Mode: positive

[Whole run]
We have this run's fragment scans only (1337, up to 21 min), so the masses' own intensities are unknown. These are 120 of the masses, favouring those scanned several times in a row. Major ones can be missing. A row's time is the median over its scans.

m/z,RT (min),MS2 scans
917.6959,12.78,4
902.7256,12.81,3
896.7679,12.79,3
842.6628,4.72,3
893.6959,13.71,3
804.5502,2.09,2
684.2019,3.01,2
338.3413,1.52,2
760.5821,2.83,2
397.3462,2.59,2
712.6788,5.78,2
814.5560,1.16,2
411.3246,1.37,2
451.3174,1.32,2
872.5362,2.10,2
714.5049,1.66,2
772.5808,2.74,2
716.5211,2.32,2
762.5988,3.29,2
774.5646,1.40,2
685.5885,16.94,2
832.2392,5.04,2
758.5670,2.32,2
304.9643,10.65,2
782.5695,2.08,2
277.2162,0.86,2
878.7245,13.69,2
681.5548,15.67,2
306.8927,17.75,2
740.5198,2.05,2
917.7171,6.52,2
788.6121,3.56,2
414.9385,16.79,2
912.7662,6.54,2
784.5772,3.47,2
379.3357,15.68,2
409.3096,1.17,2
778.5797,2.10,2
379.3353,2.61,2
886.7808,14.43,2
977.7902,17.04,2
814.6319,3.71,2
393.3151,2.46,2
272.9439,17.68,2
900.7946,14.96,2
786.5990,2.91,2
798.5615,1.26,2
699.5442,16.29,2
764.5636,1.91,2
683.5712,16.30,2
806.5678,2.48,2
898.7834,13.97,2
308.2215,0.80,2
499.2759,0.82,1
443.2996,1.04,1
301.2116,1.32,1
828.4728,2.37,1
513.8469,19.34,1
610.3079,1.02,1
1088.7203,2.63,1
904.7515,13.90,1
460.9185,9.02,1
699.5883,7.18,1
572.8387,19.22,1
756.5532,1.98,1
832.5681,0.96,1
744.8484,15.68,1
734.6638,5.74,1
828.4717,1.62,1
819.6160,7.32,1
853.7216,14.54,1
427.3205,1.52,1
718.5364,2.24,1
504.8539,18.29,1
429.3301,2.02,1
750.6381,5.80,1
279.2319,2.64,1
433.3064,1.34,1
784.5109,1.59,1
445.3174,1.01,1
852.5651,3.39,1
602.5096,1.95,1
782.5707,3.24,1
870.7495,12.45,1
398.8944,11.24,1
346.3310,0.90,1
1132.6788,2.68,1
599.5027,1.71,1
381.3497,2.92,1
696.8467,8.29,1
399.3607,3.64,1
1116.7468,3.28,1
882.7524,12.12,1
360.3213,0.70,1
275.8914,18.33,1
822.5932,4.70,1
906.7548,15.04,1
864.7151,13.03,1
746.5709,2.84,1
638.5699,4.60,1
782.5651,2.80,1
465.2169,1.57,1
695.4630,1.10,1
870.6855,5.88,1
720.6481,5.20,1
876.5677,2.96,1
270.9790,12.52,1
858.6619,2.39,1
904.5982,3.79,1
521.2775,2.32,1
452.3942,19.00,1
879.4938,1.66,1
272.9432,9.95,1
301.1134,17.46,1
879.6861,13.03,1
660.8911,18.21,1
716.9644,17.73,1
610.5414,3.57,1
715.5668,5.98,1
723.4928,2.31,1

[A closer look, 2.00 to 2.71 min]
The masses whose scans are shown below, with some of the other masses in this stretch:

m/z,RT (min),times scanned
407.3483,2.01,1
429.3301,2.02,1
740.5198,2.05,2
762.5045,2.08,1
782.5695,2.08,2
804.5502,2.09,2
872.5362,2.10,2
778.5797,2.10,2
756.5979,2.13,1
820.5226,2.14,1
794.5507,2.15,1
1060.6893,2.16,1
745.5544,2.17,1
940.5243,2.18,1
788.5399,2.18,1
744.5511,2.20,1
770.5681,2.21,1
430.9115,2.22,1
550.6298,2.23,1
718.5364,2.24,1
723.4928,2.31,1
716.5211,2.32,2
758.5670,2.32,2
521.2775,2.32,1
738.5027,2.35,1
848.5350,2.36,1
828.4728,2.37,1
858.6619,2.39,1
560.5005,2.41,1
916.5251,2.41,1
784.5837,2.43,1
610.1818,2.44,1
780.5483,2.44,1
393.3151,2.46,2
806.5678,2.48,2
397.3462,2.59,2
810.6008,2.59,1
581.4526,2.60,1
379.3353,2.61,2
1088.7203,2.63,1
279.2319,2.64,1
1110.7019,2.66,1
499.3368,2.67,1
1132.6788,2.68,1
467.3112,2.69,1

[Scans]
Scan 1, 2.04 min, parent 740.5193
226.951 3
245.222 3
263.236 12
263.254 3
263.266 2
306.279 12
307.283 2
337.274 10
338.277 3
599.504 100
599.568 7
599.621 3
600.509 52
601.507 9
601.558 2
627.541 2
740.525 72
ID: Tentatively the lipid PE 36:4 (C41H74NO8P, [M+H]+).
Peak assignments: 263.236: C18H31O+; 306.279: C20H36NO+; 337.274: C21H37O3+; 599.504: C39H67O4+; 600.509: C35H71NO4P+; 740.525: C41H75NO8P+ precursor

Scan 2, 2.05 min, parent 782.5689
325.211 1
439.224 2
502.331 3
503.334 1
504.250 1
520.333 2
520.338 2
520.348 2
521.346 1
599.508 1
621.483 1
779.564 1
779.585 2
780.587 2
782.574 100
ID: Probably PC 36:4, C44H80NO8P, as [M+H]+. Another ion of the same compound would help confirm this.
Peak assignments: 439.224: C23H36O6P+; 502.331: C26H49NO6P+; 520.338: C26H51NO7P+; 599.508: C39H67O4+; 782.574: C44H81NO8P+ precursor

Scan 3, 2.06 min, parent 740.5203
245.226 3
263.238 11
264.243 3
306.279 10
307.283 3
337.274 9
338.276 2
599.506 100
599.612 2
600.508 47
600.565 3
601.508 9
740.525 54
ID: Tentatively the lipid PE 36:4 (C41H74NO8P, [M+H]+).
Peak assignments: 263.238: C18H31O+; 306.279: C20H36NO+; 337.274: C21H37O3+; 599.506: C39H67O4+; 740.525: C41H75NO8P+ precursor

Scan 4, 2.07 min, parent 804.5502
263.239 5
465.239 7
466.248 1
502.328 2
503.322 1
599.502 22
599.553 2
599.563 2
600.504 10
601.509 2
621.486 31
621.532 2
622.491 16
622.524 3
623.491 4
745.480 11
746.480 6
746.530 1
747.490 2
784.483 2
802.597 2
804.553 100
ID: Comes out with scan 2, and the two masses fit one molecule, C44H80NO8P, as [M+H]+ there and [M+Na]+ here. Tentatively the lipid PC 36:4 (C44H80NO8P, [M+Na]+).
Peak assignments: 263.239: C18H31O+; 745.480: C41H71NaO8P+; 746.480: C40H70NNaO8P+; 747.490: C41H73NaO8P+; 804.553: C44H80NNaO8P+ precursor

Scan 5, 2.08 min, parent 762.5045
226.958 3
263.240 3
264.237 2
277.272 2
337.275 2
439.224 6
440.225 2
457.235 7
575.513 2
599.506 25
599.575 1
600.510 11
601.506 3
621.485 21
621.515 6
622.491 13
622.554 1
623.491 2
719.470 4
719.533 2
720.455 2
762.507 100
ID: Appears at about the same time as scan 1, and together they fit one molecule, C41H74NO8P, as [M+H]+ there and [M+Na]+ here. Probably PE 36:4, C41H74NO8P, as [M+Na]+. Another ion of the same compound would help confirm this.
Peak assignments: 263.240: C18H31O+; 621.485: C39H66NaO4+; 622.554: C40H73NNaO2+; 719.470: C39H69NaO8P+; 720.455: C38H68NNaO8P+; 762.507: C41H74NNaO8P+ precursor

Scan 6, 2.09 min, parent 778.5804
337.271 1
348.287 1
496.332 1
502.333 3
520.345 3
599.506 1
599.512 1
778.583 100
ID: Probably HexCer 37:2;O3, C43H81NO9, as [M+Na]+. Another ion of the same compound would help confirm this.
Peak assignments: 496.332: C27H46NO7+; 599.506: C37H68NaO4+; 778.583: C43H81NNaO9+ precursor

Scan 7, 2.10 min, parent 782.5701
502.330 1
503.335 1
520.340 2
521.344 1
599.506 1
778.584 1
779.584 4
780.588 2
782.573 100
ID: Best ion formula, uncertain: C44H81NO8P+. Another ion of the same compound would help confirm this.

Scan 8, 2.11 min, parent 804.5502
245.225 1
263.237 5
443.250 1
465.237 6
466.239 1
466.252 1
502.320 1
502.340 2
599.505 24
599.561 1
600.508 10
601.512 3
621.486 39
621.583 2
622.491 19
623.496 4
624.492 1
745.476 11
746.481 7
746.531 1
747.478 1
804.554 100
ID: Elutes with scan 2, and the two masses fit one molecule, C44H80NO8P, as [M+H]+ there and [M+Na]+ here. That would make the ion C44H80NNaO8P+.
Peak assignments: 745.476: C41H71NaO8P+; 746.481: C40H70NNaO8P+; 804.554: C44H80NNaO8P+ precursor

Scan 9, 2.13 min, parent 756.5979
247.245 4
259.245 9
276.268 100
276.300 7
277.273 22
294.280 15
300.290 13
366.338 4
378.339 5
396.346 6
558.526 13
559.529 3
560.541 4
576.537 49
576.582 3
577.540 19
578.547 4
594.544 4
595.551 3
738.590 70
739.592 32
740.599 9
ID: Comes out with scan 6, and together they fit one molecule, C43H81NO9, as [M+Na]+ there and [M+H]+ here. The ion is then C43H82NO9+.
Peak assignments: 247.245: C18H31+; 259.245: C19H31+; 276.268: C19H34N+; 294.280: C19H36NO+; 300.290: C18H38NO2+; 378.339: C24H44NO2+; 396.346: C24H46NO3+; 558.526: C37H68NO2+; 560.541: C37H70NO2+; 576.537: C37H70NO3+; 594.544: C37H72NO4+; 738.590: C43H80NO8+

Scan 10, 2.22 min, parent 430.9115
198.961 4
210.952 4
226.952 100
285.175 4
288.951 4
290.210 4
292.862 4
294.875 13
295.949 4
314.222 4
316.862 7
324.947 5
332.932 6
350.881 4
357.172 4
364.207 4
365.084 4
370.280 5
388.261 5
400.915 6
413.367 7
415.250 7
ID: Formula candidates: C16H10BrCl2O5+, score 0.14.

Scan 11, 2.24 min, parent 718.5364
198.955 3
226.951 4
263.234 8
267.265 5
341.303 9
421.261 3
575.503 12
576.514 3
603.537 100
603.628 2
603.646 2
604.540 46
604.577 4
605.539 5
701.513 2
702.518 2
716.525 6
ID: Best ion formula, uncertain: C39H75NO8P+. What was isolated is the M+2 isotope of that ion.

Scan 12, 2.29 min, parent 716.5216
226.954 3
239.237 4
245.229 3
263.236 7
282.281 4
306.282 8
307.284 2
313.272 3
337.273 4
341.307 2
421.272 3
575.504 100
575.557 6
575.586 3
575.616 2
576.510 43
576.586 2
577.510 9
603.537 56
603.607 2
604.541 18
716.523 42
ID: C39H75NO8P+; most likely C39H74NO8P as [M+H]+. No structure assigned.
Peak assignments: 239.237: C16H31O+; 263.236: C18H31O+; 306.282: C20H36NO+; 575.504: C37H67O4+; 576.510: C33H71NO4P+; 716.523: C39H75NO8P+ precursor

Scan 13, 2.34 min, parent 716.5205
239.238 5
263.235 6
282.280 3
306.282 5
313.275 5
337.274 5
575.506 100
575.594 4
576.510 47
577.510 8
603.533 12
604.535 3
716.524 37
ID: C39H75NO8P+; most likely C39H74NO8P as [M+H]+. No structure assigned.
Peak assignments: 239.238: C16H31O+; 263.235: C18H31O+; 306.282: C20H36NO+; 313.275: C19H37O3+; 337.274: C21H37O3+; 575.506: C37H67O4+; 716.524: C39H75NO8P+ precursor

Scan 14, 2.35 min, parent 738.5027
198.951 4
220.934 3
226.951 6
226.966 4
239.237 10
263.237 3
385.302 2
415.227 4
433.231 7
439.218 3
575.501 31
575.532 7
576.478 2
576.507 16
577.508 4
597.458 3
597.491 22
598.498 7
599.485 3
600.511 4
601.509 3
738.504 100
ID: Comes out with scan 12, and the two masses fit one molecule, C39H74NO8P, as [M+H]+ there and [M+Na]+ here. Probably PE 34:2, C39H74NO8P, as [M+Na]+. Another ion of the same compound would help confirm this.
Peak assignments: 239.237: C16H31O+; 738.504: C39H74NNaO8P+ precursor

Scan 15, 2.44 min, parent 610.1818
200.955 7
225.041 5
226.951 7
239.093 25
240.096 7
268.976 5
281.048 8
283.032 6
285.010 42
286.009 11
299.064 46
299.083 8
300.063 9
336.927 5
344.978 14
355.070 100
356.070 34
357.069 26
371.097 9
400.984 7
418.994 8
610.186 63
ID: Likely siloxane background ion.

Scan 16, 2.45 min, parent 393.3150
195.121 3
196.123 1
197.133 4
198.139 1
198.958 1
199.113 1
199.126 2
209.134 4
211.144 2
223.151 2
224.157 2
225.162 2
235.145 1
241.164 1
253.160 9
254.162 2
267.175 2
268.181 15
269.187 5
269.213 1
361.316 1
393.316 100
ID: Best ion formula, uncertain: C28H41O+.
Peak assignments: 197.133: C15H17+; 199.113: C14H15O+; 209.134: C16H17+; 225.162: C17H21+; 253.160: C18H21O+; 267.175: C19H23O+; 393.316: C28H41O+ precursor

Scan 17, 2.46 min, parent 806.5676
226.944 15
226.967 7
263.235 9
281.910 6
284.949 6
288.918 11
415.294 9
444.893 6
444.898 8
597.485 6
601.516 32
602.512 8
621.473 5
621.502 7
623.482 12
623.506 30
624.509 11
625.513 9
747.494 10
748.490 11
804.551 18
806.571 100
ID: Precursor loses C3H9N to 747.494.

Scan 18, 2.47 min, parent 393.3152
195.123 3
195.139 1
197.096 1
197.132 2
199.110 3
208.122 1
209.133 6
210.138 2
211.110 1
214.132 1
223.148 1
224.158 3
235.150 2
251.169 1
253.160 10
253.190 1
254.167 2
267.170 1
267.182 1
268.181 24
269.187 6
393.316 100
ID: Best ion formula, uncertain: C28H41O+.
Peak assignments: 197.132: C15H17+; 209.133: C16H17+; 211.110: C15H15O+; 223.148: C17H19+; 235.150: C18H19+; 253.160: C18H21O+; 393.316: C28H41O+ precursor

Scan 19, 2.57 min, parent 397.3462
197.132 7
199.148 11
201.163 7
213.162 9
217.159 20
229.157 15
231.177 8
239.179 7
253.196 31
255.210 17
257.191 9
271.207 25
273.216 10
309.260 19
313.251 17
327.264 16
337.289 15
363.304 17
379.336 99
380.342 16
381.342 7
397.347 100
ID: Precursor loses H2O to 379.336. Formula candidates: C23H45N2O3+, score 0.53; C28H45O+, score 0.45. Top candidate: [M+H]+ of C23H44N2O3. Assuming C23H45N2O3+: peaks explained: 379.336 C23H43N2O2+, 363.304 C22H39N2O2+, 337.289 C20H37N2O2+, 327.264 C18H35N2O3+, 313.251 C17H33N2O3+, 273.216 C14H29N2O3+, 229.157 C11H21N2O3+, 217.159 C15H21O+, 201.163 C15H21+, 199.148 C15H19+, 197.132 C15H17+.

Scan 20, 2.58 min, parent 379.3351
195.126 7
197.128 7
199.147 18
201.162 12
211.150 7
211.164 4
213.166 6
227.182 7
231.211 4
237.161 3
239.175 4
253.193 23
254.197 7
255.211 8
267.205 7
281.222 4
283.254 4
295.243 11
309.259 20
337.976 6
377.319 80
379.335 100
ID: Best ion formula, uncertain: C28H43+.
Peak assignments: 199.147: C15H19+; 201.162: C15H21+; 211.150: C16H19+; 213.166: C16H21+; 227.182: C17H23+; 231.211: C17H27+; 237.161: C18H21+; 253.193: C19H25+; 255.211: C19H27+; 295.243: C22H31+; 309.259: C23H33+; 379.335: C28H43+ precursor

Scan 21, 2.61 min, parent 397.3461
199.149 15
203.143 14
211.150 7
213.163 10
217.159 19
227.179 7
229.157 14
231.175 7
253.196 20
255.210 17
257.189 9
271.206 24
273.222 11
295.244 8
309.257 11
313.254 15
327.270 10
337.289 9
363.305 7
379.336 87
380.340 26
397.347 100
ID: Formula candidates: C28H45O+, score 0.51; C23H45N2O3+, score 0.45. Assuming C28H45O+: assigned product ions: 379.336 C28H43+, 363.305 C27H39+, 337.289 C25H37+, 327.270 C23H35O+, 313.254 C22H33O+, 309.257 C23H33+, 295.244 C22H31+, 273.222 C19H29O+, 271.206 C19H27O+, 257.189 C18H25O+, 255.210 C19H27+, 253.196 C19H25+, 231.175 C16H23O+, 229.157 C16H21O+, 227.179 C17H23+, 217.159 C15H21O+, 213.163 C16H21+, 211.150 C16H19+, 203.143 C14H19O+, 199.149 C15H19+.

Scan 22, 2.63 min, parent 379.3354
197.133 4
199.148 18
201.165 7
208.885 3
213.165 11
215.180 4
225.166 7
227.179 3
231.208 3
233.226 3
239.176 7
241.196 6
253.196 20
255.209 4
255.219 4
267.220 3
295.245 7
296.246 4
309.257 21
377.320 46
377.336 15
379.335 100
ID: Best ion formula, uncertain: C28H43+.
Peak assignments: 197.133: C15H17+; 199.148: C15H19+; 201.165: C15H21+; 213.165: C16H21+; 215.180: C16H23+; 225.166: C17H21+; 227.179: C17H23+; 233.226: C17H29+; 241.196: C18H25+; 253.196: C19H25+; 255.209: C19H27+; 295.245: C22H31+; 309.257: C23H33+; 379.335: C28H43+ precursor

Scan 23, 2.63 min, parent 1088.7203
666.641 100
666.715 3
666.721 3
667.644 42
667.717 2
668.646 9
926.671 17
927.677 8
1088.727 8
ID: Best ion formula, uncertain: C54H107NO18P+.
Peak assignments: 666.641: C42H84NO4+; 926.671: C48H97NO13P+; 1088.727: C54H107NO18P+ precursor
Structure candidates for C54H106NO18P [M+H]+, most likely first: MIPC t18:0/24:0, CCCCCCCCCCCCCCCCCCCCCCC(O)C(=O)NC(COP(=O)(O)OC1C(O)C(O)C(O)C(O)C1OC1OC(CO)C(O)C(O)C1O)C(O)C(O)CCCCCCCCCCCCCC 18%; other 82%

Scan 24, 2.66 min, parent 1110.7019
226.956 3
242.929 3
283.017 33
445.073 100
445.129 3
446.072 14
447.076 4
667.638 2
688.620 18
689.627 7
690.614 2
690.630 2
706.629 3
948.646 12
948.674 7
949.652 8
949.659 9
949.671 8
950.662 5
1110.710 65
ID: Best ion formula, uncertain: C54H106NNaO18P+. Another ion of the same compound would help confirm this.

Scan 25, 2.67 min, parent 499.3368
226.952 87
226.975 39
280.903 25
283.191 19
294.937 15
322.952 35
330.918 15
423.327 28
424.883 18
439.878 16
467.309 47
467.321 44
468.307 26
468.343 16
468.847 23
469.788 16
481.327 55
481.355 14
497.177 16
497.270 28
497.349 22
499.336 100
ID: Precursor loses H2O to 481.327, CH4O to 467.309.

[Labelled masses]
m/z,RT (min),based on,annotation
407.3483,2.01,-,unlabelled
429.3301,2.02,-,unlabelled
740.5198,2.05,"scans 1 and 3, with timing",probably [M+H]+ of the molecule that gives 762.5045 (likely PE 36:4)
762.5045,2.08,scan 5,"likely PE 36:4, C41H74NO8P [M+Na]+"
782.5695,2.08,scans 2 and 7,"likely PC 36:4, C44H80NO8P [M+H]+"
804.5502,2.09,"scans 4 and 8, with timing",probably [M+Na]+ of the molecule that gives 782.5695 (likely PC 36:4)
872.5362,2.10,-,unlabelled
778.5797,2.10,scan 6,"likely HexCer 37:2;O3, C43H81NO9 [M+Na]+"
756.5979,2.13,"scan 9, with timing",probably [M+H]+ of the molecule that gives 778.5797 (likely HexCer 37:2;O3)
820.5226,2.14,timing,probably [M+K]+ of the molecule that gives 782.5695 (likely PC 36:4)
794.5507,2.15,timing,probably [M+K]+ of the molecule that gives 778.5797 (likely HexCer 37:2;O3)
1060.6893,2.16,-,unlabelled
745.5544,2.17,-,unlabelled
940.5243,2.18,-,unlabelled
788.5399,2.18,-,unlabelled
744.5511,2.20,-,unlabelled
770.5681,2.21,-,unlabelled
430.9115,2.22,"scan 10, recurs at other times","unlabelled (perhaps background, or a peak's tail)"
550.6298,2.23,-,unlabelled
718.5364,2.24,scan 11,perhaps an isotope peak of C39H75NO8P+
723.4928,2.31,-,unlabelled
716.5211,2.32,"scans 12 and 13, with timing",probably [M+H]+ of the molecule that gives 738.5027 (likely PE 34:2)
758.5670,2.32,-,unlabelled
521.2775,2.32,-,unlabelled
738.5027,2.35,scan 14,"likely PE 34:2, C39H74NO8P [M+Na]+"
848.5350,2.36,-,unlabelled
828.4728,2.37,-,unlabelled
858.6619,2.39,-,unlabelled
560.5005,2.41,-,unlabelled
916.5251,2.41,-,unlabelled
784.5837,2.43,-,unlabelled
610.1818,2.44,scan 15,probably a siloxane background ion
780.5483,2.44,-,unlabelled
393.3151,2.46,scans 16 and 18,tentatively C28H41O+
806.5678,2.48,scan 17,unlabelled
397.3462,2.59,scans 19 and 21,unlabelled
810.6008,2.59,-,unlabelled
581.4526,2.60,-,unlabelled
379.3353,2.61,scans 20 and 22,tentatively C28H43+
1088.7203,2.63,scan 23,tentatively C54H107NO18P+
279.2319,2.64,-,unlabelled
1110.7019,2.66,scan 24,tentatively C54H106NNaO18P+
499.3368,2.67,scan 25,unlabelled
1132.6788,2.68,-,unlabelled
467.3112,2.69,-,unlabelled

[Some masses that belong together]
- At 2.08 min, 2 masses probably come from one molecule, likely PE 36:4 (C41H74NO8P): 762.5045 [M+Na]+ and 740.5198 [M+H]+.
- At 2.08 min, 3 masses probably come from one molecule, likely PC 36:4 (C44H80NO8P): 782.5695 [M+H]+, 804.5502 [M+Na]+ and 820.5226 [M+K]+.
- At 2.10 min, 3 masses probably come from one molecule, likely HexCer 37:2;O3 (C43H81NO9): 778.5797 [M+Na]+, 756.5979 [M+H]+ and 794.5507 [M+K]+.
- At 2.35 min, 2 masses probably come from one molecule, likely PE 34:2 (C39H74NO8P): 738.5027 [M+Na]+ and 716.5211 [M+H]+.